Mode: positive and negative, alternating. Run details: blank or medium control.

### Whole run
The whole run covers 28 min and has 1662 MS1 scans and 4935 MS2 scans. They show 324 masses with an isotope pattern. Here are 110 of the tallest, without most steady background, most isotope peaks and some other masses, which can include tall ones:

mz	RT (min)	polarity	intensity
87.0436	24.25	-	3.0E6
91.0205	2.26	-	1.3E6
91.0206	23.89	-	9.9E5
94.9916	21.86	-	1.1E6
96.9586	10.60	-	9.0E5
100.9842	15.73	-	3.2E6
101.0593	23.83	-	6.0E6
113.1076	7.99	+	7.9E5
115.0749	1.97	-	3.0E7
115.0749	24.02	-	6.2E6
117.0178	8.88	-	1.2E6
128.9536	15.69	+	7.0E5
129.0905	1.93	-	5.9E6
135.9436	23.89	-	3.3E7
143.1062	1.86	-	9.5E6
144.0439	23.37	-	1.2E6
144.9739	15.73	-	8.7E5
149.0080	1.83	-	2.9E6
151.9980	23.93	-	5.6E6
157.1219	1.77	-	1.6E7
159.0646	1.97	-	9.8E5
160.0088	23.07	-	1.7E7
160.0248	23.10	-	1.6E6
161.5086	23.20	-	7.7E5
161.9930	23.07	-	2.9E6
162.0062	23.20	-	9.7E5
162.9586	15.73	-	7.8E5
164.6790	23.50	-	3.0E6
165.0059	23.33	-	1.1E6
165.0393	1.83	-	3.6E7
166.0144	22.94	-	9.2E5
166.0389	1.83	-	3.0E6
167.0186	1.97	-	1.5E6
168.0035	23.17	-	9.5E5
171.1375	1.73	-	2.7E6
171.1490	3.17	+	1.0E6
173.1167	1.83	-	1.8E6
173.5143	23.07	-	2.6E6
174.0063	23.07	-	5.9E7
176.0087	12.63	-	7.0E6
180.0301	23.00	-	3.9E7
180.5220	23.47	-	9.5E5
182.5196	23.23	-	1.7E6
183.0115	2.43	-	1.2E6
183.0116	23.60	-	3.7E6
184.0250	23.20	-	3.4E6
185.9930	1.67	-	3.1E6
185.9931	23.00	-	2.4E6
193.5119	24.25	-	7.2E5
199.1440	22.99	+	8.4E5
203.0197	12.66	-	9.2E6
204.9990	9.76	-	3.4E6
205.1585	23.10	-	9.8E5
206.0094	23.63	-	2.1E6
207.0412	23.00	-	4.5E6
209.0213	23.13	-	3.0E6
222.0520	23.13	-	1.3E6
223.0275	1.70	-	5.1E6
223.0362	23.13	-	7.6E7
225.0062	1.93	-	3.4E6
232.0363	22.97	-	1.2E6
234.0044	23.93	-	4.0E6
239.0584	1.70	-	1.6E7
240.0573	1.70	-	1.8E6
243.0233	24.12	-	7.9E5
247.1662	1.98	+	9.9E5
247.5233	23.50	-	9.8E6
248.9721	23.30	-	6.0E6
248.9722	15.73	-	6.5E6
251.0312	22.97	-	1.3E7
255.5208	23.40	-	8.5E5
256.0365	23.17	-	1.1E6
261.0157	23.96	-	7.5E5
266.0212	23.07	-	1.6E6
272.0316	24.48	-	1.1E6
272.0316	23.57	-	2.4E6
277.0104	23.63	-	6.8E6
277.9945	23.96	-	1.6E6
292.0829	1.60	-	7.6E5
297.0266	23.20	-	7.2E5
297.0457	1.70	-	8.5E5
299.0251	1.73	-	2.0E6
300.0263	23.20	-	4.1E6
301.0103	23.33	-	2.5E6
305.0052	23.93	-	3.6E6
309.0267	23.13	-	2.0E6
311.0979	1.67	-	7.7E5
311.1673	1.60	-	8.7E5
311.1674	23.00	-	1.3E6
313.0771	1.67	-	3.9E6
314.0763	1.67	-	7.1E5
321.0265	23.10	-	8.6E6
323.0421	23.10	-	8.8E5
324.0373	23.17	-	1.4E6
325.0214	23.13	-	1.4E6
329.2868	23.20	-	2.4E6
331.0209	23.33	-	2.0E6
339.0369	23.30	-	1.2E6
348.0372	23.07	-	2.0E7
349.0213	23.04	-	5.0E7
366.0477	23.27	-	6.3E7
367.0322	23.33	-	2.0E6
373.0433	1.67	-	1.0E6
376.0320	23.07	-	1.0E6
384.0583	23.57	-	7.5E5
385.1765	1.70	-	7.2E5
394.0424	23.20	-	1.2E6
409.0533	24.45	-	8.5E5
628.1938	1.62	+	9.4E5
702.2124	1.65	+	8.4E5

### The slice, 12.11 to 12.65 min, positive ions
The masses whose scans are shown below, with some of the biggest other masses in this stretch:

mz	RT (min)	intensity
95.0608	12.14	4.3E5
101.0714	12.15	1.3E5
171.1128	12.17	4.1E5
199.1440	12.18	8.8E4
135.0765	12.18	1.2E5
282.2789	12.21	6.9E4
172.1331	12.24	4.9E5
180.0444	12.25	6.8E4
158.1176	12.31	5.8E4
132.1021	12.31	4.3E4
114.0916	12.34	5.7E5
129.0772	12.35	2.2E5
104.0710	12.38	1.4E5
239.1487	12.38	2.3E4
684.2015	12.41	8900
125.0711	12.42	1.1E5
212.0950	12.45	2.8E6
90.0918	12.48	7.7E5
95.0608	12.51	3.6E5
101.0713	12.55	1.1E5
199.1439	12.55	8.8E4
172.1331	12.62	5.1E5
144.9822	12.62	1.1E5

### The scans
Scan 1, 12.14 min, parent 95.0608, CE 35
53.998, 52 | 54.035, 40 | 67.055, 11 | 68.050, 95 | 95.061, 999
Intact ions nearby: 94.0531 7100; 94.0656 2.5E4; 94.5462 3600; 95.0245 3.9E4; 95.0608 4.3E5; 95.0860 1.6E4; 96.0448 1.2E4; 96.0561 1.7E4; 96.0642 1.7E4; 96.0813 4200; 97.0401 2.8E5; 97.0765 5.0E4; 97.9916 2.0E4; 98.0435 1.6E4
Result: The ion is C5H7N2+.
Peaks:
  54.035 = C3H4N+ (C2H3N lost)
  68.050 = C4H6N+ (HCN lost)
  95.061 = C5H7N2+ (precursor)

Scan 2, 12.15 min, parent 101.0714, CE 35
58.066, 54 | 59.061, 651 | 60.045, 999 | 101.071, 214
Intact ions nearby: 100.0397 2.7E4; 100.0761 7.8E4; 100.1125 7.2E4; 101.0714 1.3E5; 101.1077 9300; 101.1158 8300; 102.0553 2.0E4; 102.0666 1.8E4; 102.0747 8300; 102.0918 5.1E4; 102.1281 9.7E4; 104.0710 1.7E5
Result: The ion is C4H9N2O+.
Peaks:
  58.066 = C3H8N+ (HNCO lost)
  59.061 = C2H7N2+ (C2H2O lost)
  60.045 = C2H6NO+ (C2H3N lost)
  101.071 = C4H9N2O+ (precursor)

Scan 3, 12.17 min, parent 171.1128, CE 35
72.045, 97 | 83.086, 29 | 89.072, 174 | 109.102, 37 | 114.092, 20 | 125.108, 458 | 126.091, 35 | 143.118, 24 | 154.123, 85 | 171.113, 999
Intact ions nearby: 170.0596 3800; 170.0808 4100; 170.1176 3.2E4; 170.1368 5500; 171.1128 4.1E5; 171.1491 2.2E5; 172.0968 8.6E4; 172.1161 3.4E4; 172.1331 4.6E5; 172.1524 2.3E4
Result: The ion is C8H15N2O2+.
Structure candidates for C8H14N2O2 [M+H]+, most likely first:
  2-methyl-5-propan-2-yl-2,5-dihydropyrazine-3,6-diol, CC1N=C(O)C(C(C)C)N=C1O: 0.10
  1,5-diazecane-2,6-dione, O=C1CCCCNC(=O)CCN1: 0.05
  something else: 0.85
Peaks:
  72.045 = C3H6NO+ (C5H9NO lost)
  83.086 = C6H11+ (C2H4N2O2 lost)
  89.072 = C3H9N2O+ (C5H6O lost)
  114.092 = C6H12NO+ (C2H3NO lost)
  125.108 = C7H13N2+ (CH2O2 lost)
  126.091 = C7H12NO+ (CH3NO lost)
  143.118 = C7H15N2O+ (CO lost)
  171.113 = C8H15N2O2+ (precursor)

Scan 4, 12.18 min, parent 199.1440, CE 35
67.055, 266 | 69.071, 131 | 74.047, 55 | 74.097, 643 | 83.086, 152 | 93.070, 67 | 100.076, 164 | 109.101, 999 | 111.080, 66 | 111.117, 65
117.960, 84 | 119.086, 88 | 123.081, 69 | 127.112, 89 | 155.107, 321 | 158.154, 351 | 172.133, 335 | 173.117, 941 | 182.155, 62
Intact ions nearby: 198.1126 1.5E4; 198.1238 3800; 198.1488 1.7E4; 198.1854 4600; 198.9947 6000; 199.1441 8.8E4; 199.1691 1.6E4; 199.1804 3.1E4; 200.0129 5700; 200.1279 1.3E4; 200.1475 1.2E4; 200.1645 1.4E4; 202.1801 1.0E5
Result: The ion is C10H19N2O2+.
Peaks:
  67.055 = C5H7+
  69.071 = C5H9+
  74.097 = C4H12N+
  83.086 = C6H11+
  93.070 = C7H9+
  100.076 = C5H10NO+ (C5H9NO lost)
  109.101 = C8H13+ (C2H6N2O2 lost)
  111.080 = C7H11O+ (C3H8N2O lost)
  111.117 = C8H15+ (C2H4N2O2 lost)
  119.086 = C9H11+
  123.081 = C8H11O+ (C2H8N2O lost)
  127.112 = C8H15O+ (C2H4N2O lost)
  155.107 = C9H15O2+ (CH4N2 lost)
  172.133 = C9H18NO2+ (HCN lost)

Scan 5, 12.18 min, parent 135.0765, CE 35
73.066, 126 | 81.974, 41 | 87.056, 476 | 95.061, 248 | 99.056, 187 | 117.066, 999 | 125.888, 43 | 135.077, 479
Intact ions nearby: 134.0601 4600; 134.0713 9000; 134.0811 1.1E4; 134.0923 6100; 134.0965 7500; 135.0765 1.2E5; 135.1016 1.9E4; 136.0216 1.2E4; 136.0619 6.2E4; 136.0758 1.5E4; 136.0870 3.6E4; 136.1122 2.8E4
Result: Ion C4H11N2O3+, likely [M+H]+ of C4H10N2O3; structure open.
Peaks:
  87.056 = C3H7N2O+ (CH4O2 lost)
  99.056 = C4H7N2O+ (2 H2O lost)
  117.066 = C4H9N2O2+ (H2O lost)
  135.077 = C4H11N2O3+ (precursor)

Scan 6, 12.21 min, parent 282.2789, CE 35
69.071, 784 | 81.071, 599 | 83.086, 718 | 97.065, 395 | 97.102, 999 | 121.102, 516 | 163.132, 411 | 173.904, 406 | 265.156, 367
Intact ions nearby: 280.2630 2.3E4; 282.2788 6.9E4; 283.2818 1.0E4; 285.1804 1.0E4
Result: The ion is C18H36NO+.
Peaks:
  69.071 = C5H9+
  81.071 = C6H9+
  83.086 = C6H11+
  97.065 = C6H9O+
  97.102 = C7H13+
  121.102 = C9H13+

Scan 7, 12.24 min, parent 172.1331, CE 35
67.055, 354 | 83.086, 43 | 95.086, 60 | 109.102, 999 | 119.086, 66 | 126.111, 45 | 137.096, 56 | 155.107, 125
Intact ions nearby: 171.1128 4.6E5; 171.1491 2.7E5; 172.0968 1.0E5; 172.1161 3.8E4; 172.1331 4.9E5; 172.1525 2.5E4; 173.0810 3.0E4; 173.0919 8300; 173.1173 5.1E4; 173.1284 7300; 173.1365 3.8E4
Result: The ion is C9H18NO2+.
Peaks:
  67.055 = C5H7+
  83.086 = C6H11+ (C3H7NO2 lost)
  95.086 = C7H11+ (C2H7NO2 lost)
  109.102 = C8H13+ (CH5NO2 lost)
  119.086 = C9H11+ (2 H2O + NH3 lost)
  137.096 = C9H13O+ (H2O + NH3 lost)
  155.107 = C9H15O2+ (NH3 lost)

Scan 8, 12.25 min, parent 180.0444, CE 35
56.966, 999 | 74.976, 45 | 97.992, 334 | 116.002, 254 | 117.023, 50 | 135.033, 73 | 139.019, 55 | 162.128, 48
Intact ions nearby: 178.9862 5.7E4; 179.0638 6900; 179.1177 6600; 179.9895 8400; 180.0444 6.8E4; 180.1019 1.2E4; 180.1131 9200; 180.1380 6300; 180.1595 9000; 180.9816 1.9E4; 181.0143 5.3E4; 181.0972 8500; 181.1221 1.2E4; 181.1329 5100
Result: Likely calcium adduct ion: CaC6H10N3O+.

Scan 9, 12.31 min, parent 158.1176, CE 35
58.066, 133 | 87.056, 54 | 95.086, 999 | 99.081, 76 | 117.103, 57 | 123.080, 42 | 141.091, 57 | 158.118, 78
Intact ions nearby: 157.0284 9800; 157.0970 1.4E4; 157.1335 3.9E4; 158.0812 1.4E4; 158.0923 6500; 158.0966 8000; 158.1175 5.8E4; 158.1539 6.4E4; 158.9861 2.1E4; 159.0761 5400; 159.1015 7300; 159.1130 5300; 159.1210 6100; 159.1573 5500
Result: The ion is C8H16NO2+.
Structure candidates for C8H15NO2 [M+H]+, most likely first:
  tranexamic acid, NCC1CCC(C(=O)O)CC1: 0.25
  something else: 0.75
Peaks:
  95.086 = C7H11+ (CH5NO2 lost)
  99.081 = C6H11O+ (C2H5NO lost)
  123.080 = C8H11O+ (H2O + NH3 lost)
  141.091 = C8H13O2+ (NH3 lost)
  158.118 = C8H16NO2+ (precursor)

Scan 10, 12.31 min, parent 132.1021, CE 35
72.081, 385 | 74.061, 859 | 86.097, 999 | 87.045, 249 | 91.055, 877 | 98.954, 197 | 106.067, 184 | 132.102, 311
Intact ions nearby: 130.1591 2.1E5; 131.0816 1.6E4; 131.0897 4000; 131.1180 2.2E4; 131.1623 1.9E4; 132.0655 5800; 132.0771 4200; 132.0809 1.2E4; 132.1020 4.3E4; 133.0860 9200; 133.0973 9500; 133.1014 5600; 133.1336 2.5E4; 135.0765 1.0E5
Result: The ion is C6H14NO2+.
Structure candidates for C6H13NO2 [M+H]+, most likely first:
  Isoleucine, CCC(C)C(N)C(=O)O: 0.20
  something else: 0.80
Peaks:
  72.081 = C4H10N+ (C2H4O2 lost)
  74.061 = C3H8NO+ (C3H6O lost)
  86.097 = C5H12N+ (CH2O2 lost)
  87.045 = C4H7O2+ (C2H7N lost)
  132.102 = C6H14NO2+ (precursor)

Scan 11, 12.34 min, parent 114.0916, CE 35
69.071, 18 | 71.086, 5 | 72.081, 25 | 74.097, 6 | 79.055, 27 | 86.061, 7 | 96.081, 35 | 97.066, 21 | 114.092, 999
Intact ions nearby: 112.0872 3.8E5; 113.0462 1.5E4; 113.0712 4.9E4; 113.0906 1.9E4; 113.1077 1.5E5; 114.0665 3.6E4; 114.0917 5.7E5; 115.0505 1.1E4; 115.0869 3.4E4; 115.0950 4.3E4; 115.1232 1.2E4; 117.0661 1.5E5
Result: Tentatively Caprolactam, OC1=NCCCCC1 (C6H11NO, [M+H]+).
Structure candidates for C6H11NO [M+H]+, most likely first:
  Caprolactam, OC1=NCCCCC1: 0.70
  something else: 0.30
Peaks:
  69.071 = C5H9+ (CH3NO lost)
  71.086 = C5H11+ (HNCO lost)
  72.081 = C4H10N+ (C2H2O lost)
  79.055 = C6H7+ (H2O + NH3 lost)
  86.061 = C4H8NO+ (C2H4 lost)
  96.081 = C6H10N+ (H2O lost)
  97.066 = C6H9O+ (NH3 lost)
  114.092 = C6H12NO+ (precursor)

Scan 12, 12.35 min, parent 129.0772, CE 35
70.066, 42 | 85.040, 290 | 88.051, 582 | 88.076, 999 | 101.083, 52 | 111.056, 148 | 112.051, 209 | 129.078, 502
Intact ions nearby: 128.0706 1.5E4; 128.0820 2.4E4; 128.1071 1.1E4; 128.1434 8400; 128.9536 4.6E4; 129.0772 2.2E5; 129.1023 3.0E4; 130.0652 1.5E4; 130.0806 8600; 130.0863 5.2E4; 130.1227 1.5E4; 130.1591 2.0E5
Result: The ion is C4H9N4O+. Likely class: Carboxylic acids and derivatives.
Peaks:
  85.040 = C3H5N2O+ (CH4N2 lost)
  112.051 = C4H6N3O+ (NH3 lost)
  129.078 = C4H9N4O+ (precursor)

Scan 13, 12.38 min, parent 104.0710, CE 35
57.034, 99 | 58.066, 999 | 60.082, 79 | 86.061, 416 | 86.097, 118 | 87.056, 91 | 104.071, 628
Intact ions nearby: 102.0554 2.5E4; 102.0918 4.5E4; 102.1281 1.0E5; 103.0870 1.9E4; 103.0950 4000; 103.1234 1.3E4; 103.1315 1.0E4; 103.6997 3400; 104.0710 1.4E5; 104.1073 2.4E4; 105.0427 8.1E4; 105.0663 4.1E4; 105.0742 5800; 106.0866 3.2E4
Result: [M+H]+ of C4H9NO2; a weak lead is 3-aminoisobutanoic acid, CC(CN)C(=O)O or something close to it.
Structure candidates for C4H9NO2 [M+H]+, most likely first:
  3-aminoisobutanoic acid, CC(CN)C(=O)O: 0.35
  something else: 0.65
Peaks:
  57.034 = C3H5O+ (CH5NO lost)
  58.066 = C3H8N+ (CH2O2 lost)
  60.082 = C3H10N+ (CO2 lost)
  86.061 = C4H8NO+ (H2O lost)
  104.071 = C4H10NO2+ (precursor)

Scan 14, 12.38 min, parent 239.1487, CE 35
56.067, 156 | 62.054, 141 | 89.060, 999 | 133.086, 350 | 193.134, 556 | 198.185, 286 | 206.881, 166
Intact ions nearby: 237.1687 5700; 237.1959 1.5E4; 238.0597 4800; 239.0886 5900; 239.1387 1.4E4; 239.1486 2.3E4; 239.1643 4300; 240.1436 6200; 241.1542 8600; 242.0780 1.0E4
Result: [M+H]+ of C10H22O6, probably pentaethylene glycol, OCCOCCOCCOCCOCCO. The spectrum may be mixed.
Structure candidates for C10H22O6 [M+H]+, most likely first:
  pentaethylene glycol, OCCOCCOCCOCCOCCO: 0.71
  something else: 0.29
Peaks:
  89.060 = C4H9O2+ (piece *CCOCCO)
  133.086 = C6H13O3+ (piece *CCOCCOCCO)

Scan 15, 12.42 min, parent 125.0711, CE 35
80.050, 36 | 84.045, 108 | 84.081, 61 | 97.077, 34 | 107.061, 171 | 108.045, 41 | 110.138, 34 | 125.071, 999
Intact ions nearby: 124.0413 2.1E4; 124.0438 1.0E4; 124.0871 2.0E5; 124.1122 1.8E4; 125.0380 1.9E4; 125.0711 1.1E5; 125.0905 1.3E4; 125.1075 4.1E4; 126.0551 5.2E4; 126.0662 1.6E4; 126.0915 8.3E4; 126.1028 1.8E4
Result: The ion is C6H9N2O+.
Peaks:
  80.050 = C5H6N+ (CH3NO lost)
  84.045 = C4H6NO+ (C2H3N lost)
  97.077 = C5H9N2+ (CO lost)
  107.061 = C6H7N2+ (H2O lost)
  108.045 = C6H6NO+ (NH3 lost)
  125.071 = C6H9N2O+ (precursor)

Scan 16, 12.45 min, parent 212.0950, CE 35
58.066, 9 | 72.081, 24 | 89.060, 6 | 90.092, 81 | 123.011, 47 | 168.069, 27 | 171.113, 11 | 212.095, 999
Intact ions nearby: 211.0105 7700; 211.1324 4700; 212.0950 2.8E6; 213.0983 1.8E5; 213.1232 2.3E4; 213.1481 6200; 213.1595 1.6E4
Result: The ion is C7H18NO4S+. Likely class: Organic sulfonic acids and derivatives.
Peaks:
  58.066 = C3H8N+
  72.081 = C4H10N+
  89.060 = C4H9O2+
  90.092 = C4H12NO+
  123.011 = C3H7O3S+ (C4H11NO lost)
  168.069 = C5H14NO3S+ (C2H4O lost)
  212.095 = C7H18NO4S+ (precursor)

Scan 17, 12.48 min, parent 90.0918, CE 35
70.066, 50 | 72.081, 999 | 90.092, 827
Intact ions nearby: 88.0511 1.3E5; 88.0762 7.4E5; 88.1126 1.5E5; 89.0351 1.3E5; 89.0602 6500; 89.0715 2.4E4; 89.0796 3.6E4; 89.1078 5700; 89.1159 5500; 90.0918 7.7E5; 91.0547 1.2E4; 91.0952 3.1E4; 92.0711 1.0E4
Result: [M+H]+ of C4H11NO; a weak lead is Dimethylethanolamine, CN(C)CCO or something close to it. Likely class: Organonitrogen compounds.
Structure candidates for C4H11NO [M+H]+, most likely first:
  Dimethylethanolamine, CN(C)CCO: 0.23
  something else: 0.77
Peaks:
  72.081 = C4H10N+ (H2O lost)
  90.092 = C4H12NO+ (precursor)

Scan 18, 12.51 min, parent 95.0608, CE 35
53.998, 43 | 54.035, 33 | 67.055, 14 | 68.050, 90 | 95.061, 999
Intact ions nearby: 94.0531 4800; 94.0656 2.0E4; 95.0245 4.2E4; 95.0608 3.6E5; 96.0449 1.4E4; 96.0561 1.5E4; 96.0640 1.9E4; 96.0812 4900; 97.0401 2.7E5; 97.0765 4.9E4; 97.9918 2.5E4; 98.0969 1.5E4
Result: The ion is C5H7N2+.
Peaks:
  54.035 = C3H4N+ (C2H3N lost)
  68.050 = C4H6N+ (HCN lost)
  95.061 = C5H7N2+ (precursor)

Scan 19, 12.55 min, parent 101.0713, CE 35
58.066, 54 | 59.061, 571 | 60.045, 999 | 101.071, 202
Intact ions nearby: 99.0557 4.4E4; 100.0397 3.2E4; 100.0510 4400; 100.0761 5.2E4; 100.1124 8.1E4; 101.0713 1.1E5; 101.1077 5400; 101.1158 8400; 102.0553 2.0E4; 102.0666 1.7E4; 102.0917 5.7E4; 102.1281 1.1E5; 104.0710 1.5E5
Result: The ion is C4H9N2O+.
Peaks:
  58.066 = C3H8N+ (HNCO lost)
  59.061 = C2H7N2+ (C2H2O lost)
  60.045 = C2H6NO+ (C2H3N lost)
  101.071 = C4H9N2O+ (precursor)

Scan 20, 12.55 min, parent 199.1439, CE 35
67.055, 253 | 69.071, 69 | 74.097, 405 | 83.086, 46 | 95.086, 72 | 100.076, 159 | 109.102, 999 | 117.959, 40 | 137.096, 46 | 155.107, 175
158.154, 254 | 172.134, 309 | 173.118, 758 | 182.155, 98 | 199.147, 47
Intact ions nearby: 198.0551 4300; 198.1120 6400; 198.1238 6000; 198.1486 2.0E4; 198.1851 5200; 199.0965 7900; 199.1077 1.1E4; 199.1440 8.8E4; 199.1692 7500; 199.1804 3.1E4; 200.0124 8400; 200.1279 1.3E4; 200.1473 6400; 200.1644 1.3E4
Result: The ion is C10H19N2O2+.
Peaks:
  67.055 = C5H7+
  69.071 = C5H9+
  74.097 = C4H12N+
  83.086 = C6H11+
  95.086 = C7H11+
  100.076 = C5H10NO+ (C5H9NO lost)
  109.102 = C8H13+ (C2H6N2O2 lost)
  137.096 = C9H13O+ (CH6N2O lost)
  155.107 = C9H15O2+ (CH4N2 lost)
  172.134 = C9H18NO2+ (HCN lost)
  199.147 = C10H19N2O2+ (precursor)

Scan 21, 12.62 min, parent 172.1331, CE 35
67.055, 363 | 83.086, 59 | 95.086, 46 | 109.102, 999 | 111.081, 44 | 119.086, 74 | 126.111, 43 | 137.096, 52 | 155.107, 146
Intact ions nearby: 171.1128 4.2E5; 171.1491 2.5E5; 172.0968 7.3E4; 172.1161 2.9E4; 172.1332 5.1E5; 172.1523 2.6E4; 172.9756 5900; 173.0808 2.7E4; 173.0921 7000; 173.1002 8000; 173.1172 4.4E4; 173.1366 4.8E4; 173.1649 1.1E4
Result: The ion is C9H18NO2+.
Peaks:
  67.055 = C5H7+
  83.086 = C6H11+ (C3H7NO2 lost)
  95.086 = C7H11+ (C2H7NO2 lost)
  109.102 = C8H13+ (CH5NO2 lost)
  111.081 = C7H11O+ (C2H7NO lost)
  119.086 = C9H11+ (2 H2O + NH3 lost)
  137.096 = C9H13O+ (H2O + NH3 lost)
  155.107 = C9H15O2+ (NH3 lost)

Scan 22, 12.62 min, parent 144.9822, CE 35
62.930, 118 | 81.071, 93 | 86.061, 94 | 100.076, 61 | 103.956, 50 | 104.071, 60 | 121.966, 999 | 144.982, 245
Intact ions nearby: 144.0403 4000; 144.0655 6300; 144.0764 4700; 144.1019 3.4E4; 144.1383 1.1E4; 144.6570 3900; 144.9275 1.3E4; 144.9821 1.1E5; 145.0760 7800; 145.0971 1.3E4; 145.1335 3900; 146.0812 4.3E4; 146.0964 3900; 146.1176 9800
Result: Likely inorganic or metal-containing ion.

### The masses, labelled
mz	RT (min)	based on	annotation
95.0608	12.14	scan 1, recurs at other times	C5H7N2+ (perhaps background, or a peak's tail)
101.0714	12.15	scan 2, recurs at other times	C4H9N2O+ (perhaps background, or a peak's tail)
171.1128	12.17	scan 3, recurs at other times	C8H15N2O2+ (perhaps background, or a peak's tail)
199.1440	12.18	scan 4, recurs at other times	C10H19N2O2+ (perhaps background, or a peak's tail)
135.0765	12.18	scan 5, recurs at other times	probably C4H10N2O3 [M+H]+ (perhaps background, or a peak's tail)
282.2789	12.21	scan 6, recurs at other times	C18H36NO+ (perhaps background, or a peak's tail)
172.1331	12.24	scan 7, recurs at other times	C9H18NO2+ (perhaps background, or a peak's tail)
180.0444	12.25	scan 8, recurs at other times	probably a calcium adduct ion (perhaps background, or a peak's tail)
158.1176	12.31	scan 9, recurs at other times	C8H16NO2+ (perhaps background, or a peak's tail)
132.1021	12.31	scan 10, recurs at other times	C6H14NO2+ (perhaps background, or a peak's tail)
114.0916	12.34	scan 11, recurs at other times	tentatively Caprolactam, C6H11NO [M+H]+, usually a lab contaminant (perhaps background, or a peak's tail)
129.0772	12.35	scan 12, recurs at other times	C4H9N4O+ (perhaps background, or a peak's tail)
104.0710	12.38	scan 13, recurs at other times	tentatively 3-aminoisobutanoic acid or an isomer, C4H9NO2 [M+H]+ (perhaps background, or a peak's tail)
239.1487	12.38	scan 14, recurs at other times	likely pentaethylene glycol, C10H22O6 [M+H]+ (the spectrum may be mixed), usually a lab contaminant (perhaps background, or a peak's tail)
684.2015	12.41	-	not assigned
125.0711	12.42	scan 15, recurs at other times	C6H9N2O+ (perhaps background, or a peak's tail)
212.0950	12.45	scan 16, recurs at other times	C7H18NO4S+ (perhaps background, or a peak's tail)
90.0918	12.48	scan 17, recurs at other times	tentatively Dimethylethanolamine or an isomer, C4H11NO [M+H]+ (perhaps background, or a peak's tail)
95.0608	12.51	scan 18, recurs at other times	C5H7N2+ (perhaps background, or a peak's tail)
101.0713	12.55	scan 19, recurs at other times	C4H9N2O+ (perhaps background, or a peak's tail)
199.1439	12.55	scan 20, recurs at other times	C10H19N2O2+ (perhaps background, or a peak's tail)
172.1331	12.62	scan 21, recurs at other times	C9H18NO2+ (perhaps background, or a peak's tail)
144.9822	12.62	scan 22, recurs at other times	probably an inorganic or metal-containing ion (perhaps background, or a peak's tail)